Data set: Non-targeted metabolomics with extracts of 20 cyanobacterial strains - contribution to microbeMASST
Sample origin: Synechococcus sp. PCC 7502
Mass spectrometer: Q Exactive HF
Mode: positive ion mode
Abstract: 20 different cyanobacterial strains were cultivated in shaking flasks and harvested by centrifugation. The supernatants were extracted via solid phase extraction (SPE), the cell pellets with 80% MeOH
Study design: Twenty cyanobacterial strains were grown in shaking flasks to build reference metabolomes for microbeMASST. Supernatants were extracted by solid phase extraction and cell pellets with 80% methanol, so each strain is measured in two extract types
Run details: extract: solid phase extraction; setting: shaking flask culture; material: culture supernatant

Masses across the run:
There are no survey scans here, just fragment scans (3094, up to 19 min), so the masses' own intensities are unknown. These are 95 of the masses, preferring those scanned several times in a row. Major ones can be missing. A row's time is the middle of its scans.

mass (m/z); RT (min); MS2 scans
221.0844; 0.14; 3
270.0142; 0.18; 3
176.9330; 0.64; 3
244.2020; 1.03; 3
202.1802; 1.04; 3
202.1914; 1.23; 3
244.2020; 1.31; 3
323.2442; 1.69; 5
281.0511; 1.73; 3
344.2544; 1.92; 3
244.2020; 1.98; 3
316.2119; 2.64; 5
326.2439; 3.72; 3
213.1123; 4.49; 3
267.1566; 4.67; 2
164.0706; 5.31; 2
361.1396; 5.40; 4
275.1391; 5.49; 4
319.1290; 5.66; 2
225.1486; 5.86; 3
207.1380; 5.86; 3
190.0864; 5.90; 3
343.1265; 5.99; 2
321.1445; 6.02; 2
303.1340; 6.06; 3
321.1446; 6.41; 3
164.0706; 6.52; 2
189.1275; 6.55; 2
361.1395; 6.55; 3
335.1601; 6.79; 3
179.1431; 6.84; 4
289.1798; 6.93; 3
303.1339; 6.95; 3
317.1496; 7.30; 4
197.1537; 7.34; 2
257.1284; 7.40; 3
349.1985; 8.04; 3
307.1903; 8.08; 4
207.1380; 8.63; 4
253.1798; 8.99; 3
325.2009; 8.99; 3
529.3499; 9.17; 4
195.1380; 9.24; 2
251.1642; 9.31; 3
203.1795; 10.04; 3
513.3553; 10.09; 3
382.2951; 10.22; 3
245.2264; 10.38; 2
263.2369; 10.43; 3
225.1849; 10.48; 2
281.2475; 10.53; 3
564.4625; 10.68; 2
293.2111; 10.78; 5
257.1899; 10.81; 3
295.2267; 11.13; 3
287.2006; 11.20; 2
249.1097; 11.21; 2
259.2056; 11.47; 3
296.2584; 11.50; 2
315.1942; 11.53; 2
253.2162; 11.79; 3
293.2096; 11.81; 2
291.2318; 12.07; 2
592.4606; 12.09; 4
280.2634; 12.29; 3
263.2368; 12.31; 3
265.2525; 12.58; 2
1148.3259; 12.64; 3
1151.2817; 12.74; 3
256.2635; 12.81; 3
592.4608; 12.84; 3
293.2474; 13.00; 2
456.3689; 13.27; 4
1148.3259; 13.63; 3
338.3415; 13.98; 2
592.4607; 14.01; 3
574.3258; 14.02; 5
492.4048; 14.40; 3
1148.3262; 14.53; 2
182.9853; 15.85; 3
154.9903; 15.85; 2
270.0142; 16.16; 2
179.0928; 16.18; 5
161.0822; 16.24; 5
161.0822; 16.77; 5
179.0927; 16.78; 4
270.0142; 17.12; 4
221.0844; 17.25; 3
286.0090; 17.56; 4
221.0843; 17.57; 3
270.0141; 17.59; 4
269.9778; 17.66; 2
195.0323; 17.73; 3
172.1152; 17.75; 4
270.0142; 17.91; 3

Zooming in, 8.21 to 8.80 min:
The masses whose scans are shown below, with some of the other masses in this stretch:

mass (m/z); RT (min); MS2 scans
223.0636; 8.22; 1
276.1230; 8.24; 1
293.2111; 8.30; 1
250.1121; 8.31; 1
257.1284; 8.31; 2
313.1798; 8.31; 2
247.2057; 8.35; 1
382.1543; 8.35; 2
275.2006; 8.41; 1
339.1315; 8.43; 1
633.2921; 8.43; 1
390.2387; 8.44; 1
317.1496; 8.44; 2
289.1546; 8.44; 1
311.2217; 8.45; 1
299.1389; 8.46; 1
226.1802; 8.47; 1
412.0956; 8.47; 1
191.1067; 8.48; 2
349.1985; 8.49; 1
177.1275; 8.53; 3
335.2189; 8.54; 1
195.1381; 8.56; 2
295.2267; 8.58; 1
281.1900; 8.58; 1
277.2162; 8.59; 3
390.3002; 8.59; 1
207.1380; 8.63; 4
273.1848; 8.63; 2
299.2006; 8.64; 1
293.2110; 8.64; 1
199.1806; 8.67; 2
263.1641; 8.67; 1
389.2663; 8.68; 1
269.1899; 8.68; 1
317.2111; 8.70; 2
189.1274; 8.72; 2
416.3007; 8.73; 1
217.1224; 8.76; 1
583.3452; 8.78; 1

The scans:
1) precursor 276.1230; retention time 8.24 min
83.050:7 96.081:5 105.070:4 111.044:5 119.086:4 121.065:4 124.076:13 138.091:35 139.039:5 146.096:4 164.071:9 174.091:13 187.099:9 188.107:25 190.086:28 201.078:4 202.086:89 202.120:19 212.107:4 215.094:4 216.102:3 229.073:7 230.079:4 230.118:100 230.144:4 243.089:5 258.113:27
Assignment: Likely formula C15H17NO4 ([M+H]+, ion C15H18NO4+). (p = 0.85).
Peaks: 83.050: C5H7O+ (loss of C10H11NO3); 96.081: C6H10N+ (loss of C9H8O4); 105.070: C8H9+ (loss of C7H9NO4); 111.044: C6H7O2+ (loss of C9H11NO2); 119.086: C9H11+ (loss of C6H7NO4); 121.065: C8H9O+ (loss of C7H9NO3); 124.076: C7H10NO+ (loss of C8H8O3); 138.091: C8H12NO+ (loss of C7H6O3); 139.039: C7H7O3+ (loss of C8H11NO); 146.096: C10H12N+ (loss of C5H6O4); 164.071: C9H10NO2+ (loss of C6H8O2); 174.091: C11H12NO+ (loss of C4H6O3); 188.107: C12H14NO+ (loss of C3H4O3); 190.086: C11H12NO2+ (loss of C4H6O2); 202.086: C12H12NO2+ (loss of C3H6O2); 230.118: C14H16NO2+ (loss of CH2O2); 258.113: C15H16NO3+ (loss of H2O)

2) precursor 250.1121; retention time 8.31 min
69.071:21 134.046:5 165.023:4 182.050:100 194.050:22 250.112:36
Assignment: The ion is C11H16N5S+. (p = 1.00).
Peaks: 69.071: C5H9+ (loss of C6H7N5S); 134.046: C5H4N5+ (loss of C6H12S); 165.023: C6H5N4S+ (loss of C5H11N); 182.050: C6H8N5S+ (loss of C5H8); 194.050: C7H8N5S+ (loss of C4H8); 250.112: precursor

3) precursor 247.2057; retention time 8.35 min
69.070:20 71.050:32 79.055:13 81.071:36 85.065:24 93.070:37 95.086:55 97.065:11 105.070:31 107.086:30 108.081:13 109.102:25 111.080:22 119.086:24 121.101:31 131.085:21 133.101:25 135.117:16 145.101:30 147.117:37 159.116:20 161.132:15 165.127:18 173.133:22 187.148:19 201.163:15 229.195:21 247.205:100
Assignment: The ion is C17H27O+. (p = 1.00).
Peaks: 69.070: C5H9+ (loss of C12H18O); 71.050: C4H7O+ (loss of C13H20); 79.055: C6H7+ (loss of C11H20O); 81.071: C6H9+ (loss of C11H18O); 85.065: C5H9O+ (loss of C12H18); 93.070: C7H9+ (loss of C10H18O); 95.086: C7H11+ (loss of C10H16O); 97.065: C6H9O+ (loss of C11H18); 105.070: C8H9+ (loss of C9H18O); 107.086: C8H11+ (loss of C9H16O); 109.102: C8H13+ (loss of C9H14O); 111.080: C7H11O+ (loss of C10H16); 119.086: C9H11+ (loss of C8H16O); 121.101: C9H13+ (loss of C8H14O); 131.085: C10H11+ (loss of C7H16O); 133.101: C10H13+ (loss of C7H14O); 135.117: C10H15+ (loss of C7H12O); 145.101: C11H13+ (loss of C6H14O); 147.117: C11H15+ (loss of C6H12O); 159.116: C12H15+ (loss of C5H12O); 161.132: C12H17+ (loss of C5H10O); 165.127: C11H17O+ (loss of C6H10); 173.133: C13H17+ (loss of C4H10O); 187.148: C14H19+ (loss of C3H8O); 247.205: precursor

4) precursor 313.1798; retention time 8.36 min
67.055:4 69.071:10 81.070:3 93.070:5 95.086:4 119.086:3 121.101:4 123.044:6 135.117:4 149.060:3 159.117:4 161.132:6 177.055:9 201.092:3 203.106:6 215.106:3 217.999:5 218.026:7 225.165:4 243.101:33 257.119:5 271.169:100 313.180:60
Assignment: The ion is C20H25O3+. (p = 1.00).
Peaks: 69.071: C5H9+; 93.070: C7H9+; 95.086: C7H11+; 123.044: C7H7O2+ (loss of C13H18O); 161.132: C12H17+ (loss of C8H8O3); 177.055: C10H9O3+ (loss of C10H16); 225.165: C17H21+ (loss of C3H4O3); 243.101: C15H15O3+ (loss of C5H10); 257.119: C16H17O3+ (loss of C4H8); 271.169: C18H23O2+ (loss of C2H2O); 313.180: precursor

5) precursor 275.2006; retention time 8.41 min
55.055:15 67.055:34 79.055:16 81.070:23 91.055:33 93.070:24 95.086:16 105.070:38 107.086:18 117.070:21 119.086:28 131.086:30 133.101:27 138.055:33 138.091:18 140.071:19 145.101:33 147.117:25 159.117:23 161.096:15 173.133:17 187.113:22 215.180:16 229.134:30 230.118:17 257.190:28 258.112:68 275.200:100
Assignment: The ion is C18H27O2+. (p = 1.00).
Peaks: 55.055: C4H7+; 67.055: C5H7+; 79.055: C6H7+ (loss of C12H20O2); 81.070: C6H9+ (loss of C12H18O2); 91.055: C7H7+ (loss of C11H20O2); 93.070: C7H9+ (loss of C11H18O2); 95.086: C7H11+ (loss of C11H16O2); 105.070: C8H9+ (loss of C10H18O2); 107.086: C8H11+ (loss of C10H16O2); 117.070: C9H9+ (loss of C9H18O2); 119.086: C9H11+ (loss of C9H16O2); 131.086: C10H11+ (loss of C8H16O2); 133.101: C10H13+ (loss of C8H14O2); 145.101: C11H13+ (loss of C7H14O2); 147.117: C11H15+ (loss of C7H12O2); 159.117: C12H15+ (loss of C6H12O2); 161.096: C11H13O+ (loss of C7H14O); 173.133: C13H17+ (loss of C5H10O2); 187.113: C13H15O+ (loss of C5H12O); 215.180: C16H23+ (loss of C2H4O2); 275.200: precursor

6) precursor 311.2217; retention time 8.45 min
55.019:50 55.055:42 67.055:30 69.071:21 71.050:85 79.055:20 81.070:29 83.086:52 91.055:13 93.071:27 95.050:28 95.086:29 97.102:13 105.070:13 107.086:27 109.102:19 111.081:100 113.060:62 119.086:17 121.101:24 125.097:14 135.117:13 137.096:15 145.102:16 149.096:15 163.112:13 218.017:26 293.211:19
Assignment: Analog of FA 18:2;O; mass difference +13.9793, +O -H2. Ion C18H31O4+, neutral C18H30O4. The scaffold is a hypothesis.
Peaks: 55.019: C3H3O+; 55.055: C4H7+; 67.055: C5H7+; 69.071: C5H9+; 71.050: C4H7O+; 79.055: C6H7+; 81.070: C6H9+; 83.086: C6H11+; 91.055: C7H7+; 93.071: C7H9+; 95.050: C6H7O+; 95.086: C7H11+; 97.102: C7H13+; 105.070: C8H9+; 107.086: C8H11+; 109.102: C8H13+; 111.081: C7H11O+; 113.060: C6H9O2+ (loss of C12H22O2); 119.086: C9H11+ (loss of C9H20O4); 121.101: C9H13+ (loss of C9H18O4); 125.097: C8H13O+ (loss of C10H18O3); 135.117: C10H15+ (loss of C8H16O4); 137.096: C9H13O+ (loss of C9H18O3); 145.102: C11H13+; 149.096: C10H13O+ (loss of C8H18O3); 163.112: C11H15O+ (loss of C7H16O3); 293.211: C18H29O3+ (loss of H2O)

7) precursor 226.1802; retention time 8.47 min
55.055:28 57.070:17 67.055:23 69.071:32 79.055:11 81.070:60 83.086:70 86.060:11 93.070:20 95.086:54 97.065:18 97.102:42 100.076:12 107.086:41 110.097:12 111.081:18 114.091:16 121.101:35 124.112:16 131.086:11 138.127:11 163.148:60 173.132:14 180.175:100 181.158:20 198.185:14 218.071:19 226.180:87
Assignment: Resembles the [M+H-H2O]+ spectrum of FA 13:1;O2 (m/z 227.1642); the precursor differs by +HN -O. That gives C13H24NO2+. Probably O replaced by NH (such as acid to amide); the site is not known. The scaffold is a hypothesis.
Peaks: 55.055: C4H7+ (loss of C9H17NO2); 57.070: C4H9+ (loss of C9H15NO2); 67.055: C5H7+ (loss of C8H17NO2); 69.071: C5H9+ (loss of C8H15NO2); 79.055: C6H7+ (loss of C7H17NO2); 81.070: C6H9+ (loss of C7H15NO2); 83.086: C6H11+ (loss of C7H13NO2); 93.070: C7H9+ (loss of C6H15NO2); 95.086: C7H11+ (loss of C6H13NO2); 97.065: C6H9O+ (loss of C7H15NO); 97.102: C7H13+ (loss of C6H11NO2); 100.076: C5H10NO+ (loss of C8H14O); 107.086: C8H11+ (loss of C5H13NO2); 110.097: C7H12N+ (loss of C6H12O2); 111.081: C7H11O+ (loss of C6H13NO); 114.091: C6H12NO+ (loss of C7H12O); 121.101: C9H13+ (loss of C4H11NO2); 124.112: C8H14N+ (loss of C5H10O2); 138.127: C9H16N+ (loss of C4H8O2); 163.148: C12H19+ (loss of CH5NO2); 180.175: C12H22N+ (loss of CH2O2); 181.158: C12H21O+ (loss of CH3NO); 226.180: precursor

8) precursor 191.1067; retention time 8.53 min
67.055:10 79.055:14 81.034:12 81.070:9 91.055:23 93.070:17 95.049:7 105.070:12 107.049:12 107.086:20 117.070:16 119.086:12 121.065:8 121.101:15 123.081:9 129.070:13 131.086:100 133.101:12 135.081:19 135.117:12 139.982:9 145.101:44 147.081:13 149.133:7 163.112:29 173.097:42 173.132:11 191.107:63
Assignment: The ion is C12H15O2+. (p = 1.00).
Peaks: 67.055: C5H7+ (loss of C7H8O2); 79.055: C6H7+ (loss of C6H8O2); 81.034: C5H5O+ (loss of C7H10O); 81.070: C6H9+ (loss of C6H6O2); 91.055: C7H7+ (loss of C5H8O2); 93.070: C7H9+ (loss of C5H6O2); 95.049: C6H7O+ (loss of C6H8O); 105.070: C8H9+ (loss of C4H6O2); 107.049: C7H7O+ (loss of C5H8O); 107.086: C8H11+ (loss of C4H4O2); 117.070: C9H9+ (loss of C3H6O2); 119.086: C9H11+ (loss of C3H4O2); 121.065: C8H9O+ (loss of C4H6O); 121.101: C9H13+ (loss of C3H2O2); 123.081: C8H11O+ (loss of C4H4O); 129.070: C10H9+ (loss of C2H6O2); 131.086: C10H11+ (loss of C2H4O2); 133.101: C10H13+ (loss of C2H2O2); 135.081: C9H11O+ (loss of C3H4O); 135.117: C10H15+ (loss of C2O2); 145.101: C11H13+ (loss of CH2O2); 147.081: C10H11O+ (loss of C2H4O); 163.112: C11H15O+ (loss of CO); 173.097: C12H13O+ (loss of H2O); 191.107: precursor

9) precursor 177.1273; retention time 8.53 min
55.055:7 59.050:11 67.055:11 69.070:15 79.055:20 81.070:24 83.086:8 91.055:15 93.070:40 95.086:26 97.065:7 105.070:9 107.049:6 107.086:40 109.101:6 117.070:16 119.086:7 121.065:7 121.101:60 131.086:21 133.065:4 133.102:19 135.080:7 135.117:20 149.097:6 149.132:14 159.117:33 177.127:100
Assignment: The ion is C12H17O+. (p = 1.00).
Peaks: 55.055: C4H7+ (loss of C8H10O); 59.050: C3H7O+ (loss of C9H10); 67.055: C5H7+ (loss of C7H10O); 69.070: C5H9+ (loss of C7H8O); 79.055: C6H7+ (loss of C6H10O); 81.070: C6H9+ (loss of C6H8O); 83.086: C6H11+ (loss of C6H6O); 91.055: C7H7+ (loss of C5H10O); 93.070: C7H9+ (loss of C5H8O); 95.086: C7H11+ (loss of C5H6O); 97.065: C6H9O+ (loss of C6H8); 105.070: C8H9+ (loss of C4H8O); 107.049: C7H7O+ (loss of C5H10); 107.086: C8H11+ (loss of C4H6O); 109.101: C8H13+ (loss of C4H4O); 117.070: C9H9+ (loss of C3H8O); 119.086: C9H11+ (loss of C3H6O); 121.065: C8H9O+ (loss of C4H8); 121.101: C9H13+ (loss of C3H4O); 131.086: C10H11+ (loss of C2H6O); 133.065: C9H9O+ (loss of C3H8); 133.102: C10H13+ (loss of C2H4O); 135.080: C9H11O+ (loss of C3H6); 135.117: C10H15+ (loss of C2H2O); 149.097: C10H13O+ (loss of C2H4); 149.132: C11H17+ (loss of CO); 159.117: C12H15+ (loss of H2O); 177.127: precursor

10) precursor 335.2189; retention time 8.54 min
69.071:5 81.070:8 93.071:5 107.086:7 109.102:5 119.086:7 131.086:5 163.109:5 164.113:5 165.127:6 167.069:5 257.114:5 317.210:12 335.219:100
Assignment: Likely formula C18H32O4 ([M+Na]+, ion C18H32NaO4+). Another ion of the same compound would help confirm this. (p = 0.87).
Peaks: 69.071: C5H9+; 81.070: C6H9+; 93.071: C7H9+; 107.086: C8H11+; 109.102: C8H13+; 119.086: C9H11+; 131.086: C10H11+; 167.069: C7H12NaO3+ (loss of C11H20O); 317.210: C18H30NaO3+ (loss of H2O); 335.219: precursor

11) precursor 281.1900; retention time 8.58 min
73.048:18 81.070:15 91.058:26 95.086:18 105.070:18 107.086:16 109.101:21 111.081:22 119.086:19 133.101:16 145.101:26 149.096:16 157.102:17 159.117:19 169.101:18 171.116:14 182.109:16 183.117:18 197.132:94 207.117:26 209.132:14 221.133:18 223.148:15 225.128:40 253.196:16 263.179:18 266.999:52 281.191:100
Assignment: The ion is C20H25O+. (p = 0.99).
Peaks: 81.070: C6H9+; 95.086: C7H11+ (loss of C13H14O); 105.070: C8H9+ (loss of C12H16O); 107.086: C8H11+ (loss of C12H14O); 109.101: C8H13+ (loss of C12H12O); 111.081: C7H11O+ (loss of C13H14); 119.086: C9H11+ (loss of C11H14O); 133.101: C10H13+ (loss of C10H12O); 145.101: C11H13+ (loss of C9H12O); 149.096: C10H13O+ (loss of C10H12); 157.102: C12H13+ (loss of C8H12O); 159.117: C12H15+ (loss of C8H10O); 169.101: C13H13+ (loss of C7H12O); 182.109: C14H14+•; 183.117: C14H15+ (loss of C6H10O); 197.132: C15H17+ (loss of C5H8O); 207.117: C16H15+ (loss of C4H10O); 209.132: C16H17+ (loss of C4H8O); 221.133: C17H17+ (loss of C3H8O); 223.148: C17H19+ (loss of C3H6O); 225.128: C16H17O+ (loss of C4H8); 253.196: C19H25+ (loss of CO); 281.191: precursor

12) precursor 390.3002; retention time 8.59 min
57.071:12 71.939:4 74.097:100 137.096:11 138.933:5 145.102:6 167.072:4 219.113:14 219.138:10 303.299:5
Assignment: The ion is C24H40NO3+. (p = 1.00).
Structure candidates for C24H36O3 [M+NH4]+, most likely first: Nabilone, CCCCCCC(C)(C)c1cc(O)c2c(c1)OC(C)(C)C1CCC(=O)CC21, p=0.21; none of these, p=0.79
Peaks: 57.071: C4H9+; 74.097: C4H12N+; 137.096: C9H13O+; 145.102: C11H13+; 167.072: C9H11O3+; 219.138: C14H19O2+ (loss of C10H21NO)

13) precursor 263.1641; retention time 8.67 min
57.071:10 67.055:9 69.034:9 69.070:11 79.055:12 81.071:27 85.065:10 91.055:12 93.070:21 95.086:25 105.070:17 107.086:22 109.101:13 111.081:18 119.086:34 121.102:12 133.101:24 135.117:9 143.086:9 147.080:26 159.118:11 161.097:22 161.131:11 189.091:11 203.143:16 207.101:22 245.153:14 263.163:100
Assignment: Precursor loses H2O to 245.153, C4H8 to 207.101, C2H4O2 to 203.143. Small ions: 159.118 C12H15+, 143.086 C11H11+, 135.117 C10H15+, 121.102 C9H13+, 119.086 C9H11+, 111.081 C7H11O+, 109.101 C8H13+, 107.086 C8H11+, 105.070 C8H9+, 95.086 C7H11+, 93.070 C7H9+, 91.055 C7H7+, 85.065 C5H9O+, 79.055 C6H7+, 69.070 C5H9+, 67.055 C5H7+. Possible markers: 91.055 (benzyl or tropylium). Formula: undetermined. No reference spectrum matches.

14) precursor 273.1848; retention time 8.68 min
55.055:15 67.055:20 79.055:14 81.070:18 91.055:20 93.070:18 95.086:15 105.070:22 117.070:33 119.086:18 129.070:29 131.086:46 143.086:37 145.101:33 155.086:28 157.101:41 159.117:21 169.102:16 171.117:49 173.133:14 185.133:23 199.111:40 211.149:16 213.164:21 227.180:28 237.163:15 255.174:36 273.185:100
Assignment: The ion is C18H25O2+. (p = 1.00).
Peaks: 55.055: C4H7+; 67.055: C5H7+; 79.055: C6H7+ (loss of C12H18O2); 81.070: C6H9+ (loss of C12H16O2); 91.055: C7H7+ (loss of C11H18O2); 93.070: C7H9+ (loss of C11H16O2); 95.086: C7H11+ (loss of C11H14O2); 105.070: C8H9+ (loss of C10H16O2); 117.070: C9H9+ (loss of C9H16O2); 119.086: C9H11+ (loss of C9H14O2); 129.070: C10H9+ (loss of C8H16O2); 131.086: C10H11+ (loss of C8H14O2); 143.086: C11H11+ (loss of C7H14O2); 145.101: C11H13+ (loss of C7H12O2); 155.086: C12H11+ (loss of C6H14O2); 157.101: C12H13+ (loss of C6H12O2); 159.117: C12H15+ (loss of C6H10O2); 169.102: C13H13+ (loss of C5H12O2); 171.117: C13H15+ (loss of C5H10O2); 173.133: C13H17+ (loss of C5H8O2); 185.133: C14H17+ (loss of C4H8O2); 199.111: C14H15O+ (loss of C4H10O); 211.149: C16H19+ (loss of C2H6O2); 213.164: C16H21+ (loss of C2H4O2); 227.180: C17H23+ (loss of CH2O2); 255.174: C18H23O+ (loss of H2O); 273.185: precursor

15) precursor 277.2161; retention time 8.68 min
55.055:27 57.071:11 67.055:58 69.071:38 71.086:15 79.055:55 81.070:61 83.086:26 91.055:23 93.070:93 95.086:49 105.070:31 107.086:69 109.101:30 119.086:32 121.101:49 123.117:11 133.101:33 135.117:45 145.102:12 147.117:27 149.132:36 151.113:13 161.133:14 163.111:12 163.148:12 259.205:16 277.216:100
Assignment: The ion is C18H29O2+. (p = 1.00).
Peaks: 55.055: C4H7+; 57.071: C4H9+; 67.055: C5H7+; 69.071: C5H9+; 71.086: C5H11+; 79.055: C6H7+ (loss of C12H22O2); 81.070: C6H9+ (loss of C12H20O2); 83.086: C6H11+ (loss of C12H18O2); 91.055: C7H7+ (loss of C11H22O2); 93.070: C7H9+ (loss of C11H20O2); 95.086: C7H11+ (loss of C11H18O2); 105.070: C8H9+ (loss of C10H20O2); 107.086: C8H11+ (loss of C10H18O2); 109.101: C8H13+ (loss of C10H16O2); 119.086: C9H11+ (loss of C9H18O2); 121.101: C9H13+ (loss of C9H16O2); 123.117: C9H15+ (loss of C9H14O2); 133.101: C10H13+ (loss of C8H16O2); 135.117: C10H15+ (loss of C8H14O2); 145.102: C11H13+ (loss of C7H16O2); 147.117: C11H15+ (loss of C7H14O2); 149.132: C11H17+ (loss of C7H12O2); 151.113: C10H15O+ (loss of C8H14O); 161.133: C12H17+ (loss of C6H12O2); 163.111: C11H15O+ (loss of C7H14O); 163.148: C12H19+ (loss of C6H10O2); 277.216: precursor

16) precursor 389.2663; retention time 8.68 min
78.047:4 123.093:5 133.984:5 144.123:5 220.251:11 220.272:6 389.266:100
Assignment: Tentative composition C22H38NaO4+. Another ion of the same compound would help confirm this.

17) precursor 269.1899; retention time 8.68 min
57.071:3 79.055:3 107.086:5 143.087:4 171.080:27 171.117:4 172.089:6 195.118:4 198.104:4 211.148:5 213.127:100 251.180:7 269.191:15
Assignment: The ion is C19H25O+. (p = 0.97).
Structure candidates for C19H24O [M+H]+, most likely first: CC=Cc1cc2c(c(CC=C(C)C)c1)OC(C)(C)C=C2, p=0.09; CC(C)=CCc1c(C)ccc2cc(C(C)C)c(O)cc12, p=0.05; none of these, p=0.86
Peaks: 107.086: C8H11+ (loss of C11H14O); 171.080: C12H11O+ (loss of C7H14); 171.117: C13H15+ (loss of C6H10O); 211.148: C16H19+ (loss of C3H6O); 213.127: C15H17O+ (loss of C4H8); 251.180: C19H23+ (loss of H2O); 269.191: precursor

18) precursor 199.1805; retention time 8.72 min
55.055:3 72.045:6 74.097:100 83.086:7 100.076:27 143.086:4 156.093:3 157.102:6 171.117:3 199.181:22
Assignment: Likely formula C11H22N2O ([M+H]+, ion C11H23N2O+). (p = 0.95). Class: Organic carbonic acids and derivatives.
Structure candidates for C11H22N2O [M+H]+, most likely first: 3-cyclohexyl-1,1-diethylurea, CCN(CC)C(=O)NC1CCCCC1, p=0.20; none of these, p=0.80
Peaks: 72.045: C3H6NO+ (loss of C8H17N); 74.097: C4H12N+ (loss of C7H11NO); 83.086: C6H11+ (loss of C5H12N2O); 100.076: C5H10NO+ (loss of C6H13N); 199.181: precursor

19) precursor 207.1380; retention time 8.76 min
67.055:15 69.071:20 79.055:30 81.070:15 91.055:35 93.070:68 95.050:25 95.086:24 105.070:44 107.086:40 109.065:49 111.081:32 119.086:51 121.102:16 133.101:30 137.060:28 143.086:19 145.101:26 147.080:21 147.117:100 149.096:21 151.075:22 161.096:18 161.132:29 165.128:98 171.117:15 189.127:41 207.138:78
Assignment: The ion is C13H19O2+. (p = 1.00).
Structure candidates for C13H18O2 [M+H]+, most likely first: 4-Oxo-b-ionone, CC(=O)C=CC1=C(C)C(=O)CCC1(C)C, p=0.11; 3,5,5-trimethyl-4-[(E)-3-oxobut-1-enyl]cyclohex-2-en-1-one, CC(=O)C=CC1C(C)=CC(=O)CC1(C)C, p=0.06; none of these, p=0.83
Peaks: 67.055: C5H7+ (loss of C8H12O2); 69.071: C5H9+ (loss of C8H10O2); 79.055: C6H7+ (loss of C7H12O2); 81.070: C6H9+ (loss of C7H10O2); 91.055: C7H7+ (loss of C6H12O2); 93.070: C7H9+ (loss of C6H10O2); 95.050: C6H7O+ (loss of C7H12O); 95.086: C7H11+ (loss of C6H8O2); 105.070: C8H9+ (loss of C5H10O2); 107.086: C8H11+ (loss of C5H8O2); 109.065: C7H9O+ (loss of C6H10O); 111.081: C7H11O+ (loss of C6H8O); 119.086: C9H11+ (loss of C4H8O2); 121.102: C9H13+ (loss of C4H6O2); 133.101: C10H13+ (loss of C3H6O2); 137.060: C8H9O2+ (loss of C5H10); 143.086: C11H11+; 145.101: C11H13+ (loss of C2H6O2); 147.080: C10H11O+ (loss of C3H8O); 147.117: C11H15+ (loss of C2H4O2); 149.096: C10H13O+ (loss of C3H6O); 151.075: C9H11O2+ (loss of C4H8); 161.096: C11H13O+ (loss of C2H6O); 161.132: C12H17+ (loss of CH2O2); 165.128: C11H17O+ (loss of C2H2O); 171.117: C13H15+ (loss of 2 H2O); 189.127: C13H17O+ (loss of H2O); 207.138: precursor

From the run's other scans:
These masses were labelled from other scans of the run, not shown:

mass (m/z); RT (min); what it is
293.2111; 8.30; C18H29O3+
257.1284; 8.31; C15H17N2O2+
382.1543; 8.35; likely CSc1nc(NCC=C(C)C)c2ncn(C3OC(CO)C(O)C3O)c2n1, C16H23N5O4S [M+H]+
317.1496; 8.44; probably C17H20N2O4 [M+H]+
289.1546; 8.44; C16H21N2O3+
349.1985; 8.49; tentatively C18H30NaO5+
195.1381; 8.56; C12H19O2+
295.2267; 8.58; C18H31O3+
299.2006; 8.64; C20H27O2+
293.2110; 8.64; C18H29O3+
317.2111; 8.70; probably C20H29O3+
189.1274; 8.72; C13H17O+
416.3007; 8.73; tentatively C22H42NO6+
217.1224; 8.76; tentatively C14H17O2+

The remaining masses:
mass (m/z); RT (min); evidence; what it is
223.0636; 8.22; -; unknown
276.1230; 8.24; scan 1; probably C15H17NO4 [M+H]+
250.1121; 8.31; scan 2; C11H16N5S+
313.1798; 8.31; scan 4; C20H25O3+
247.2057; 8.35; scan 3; C17H27O+
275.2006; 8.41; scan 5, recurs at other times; C18H27O2+ (perhaps background, or a peak's tail)
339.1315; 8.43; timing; probably [M+Na]+ of the molecule that gives 317.1496 (C17H20N2O4)
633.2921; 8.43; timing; probably [2M+H]+ of the molecule that gives 317.1496 (C17H20N2O4)
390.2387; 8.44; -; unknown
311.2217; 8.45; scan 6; C18H31O4+
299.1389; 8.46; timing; probably [M+H-H2O]+ of the molecule that gives 317.1496 (C17H20N2O4)
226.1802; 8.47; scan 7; C13H24NO2+
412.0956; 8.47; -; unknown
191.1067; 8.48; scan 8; C12H15O2+
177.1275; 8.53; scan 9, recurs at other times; C12H17O+ (perhaps background, or a peak's tail)
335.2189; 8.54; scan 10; probably C18H32O4 [M+Na]+
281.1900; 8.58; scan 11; C20H25O+
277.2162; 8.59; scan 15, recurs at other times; C18H29O2+ (perhaps background, or a peak's tail)
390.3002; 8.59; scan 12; C24H40NO3+
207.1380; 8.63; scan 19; C13H19O2+
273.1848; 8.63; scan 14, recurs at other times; C18H25O2+ (perhaps background, or a peak's tail)
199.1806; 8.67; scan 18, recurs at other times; probably C11H22N2O [M+H]+ (perhaps background, or a peak's tail)
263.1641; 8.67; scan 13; unknown
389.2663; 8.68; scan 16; tentatively C22H38NaO4+
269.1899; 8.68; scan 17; C19H25O+
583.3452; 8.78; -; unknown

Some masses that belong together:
- At 8.44 min, 4 masses probably come from one molecule, C17H20N2O4: 317.1496 [M+H]+, 339.1315 [M+Na]+, 299.1389 [M+H-H2O]+ and 633.2921 [2M+H]+.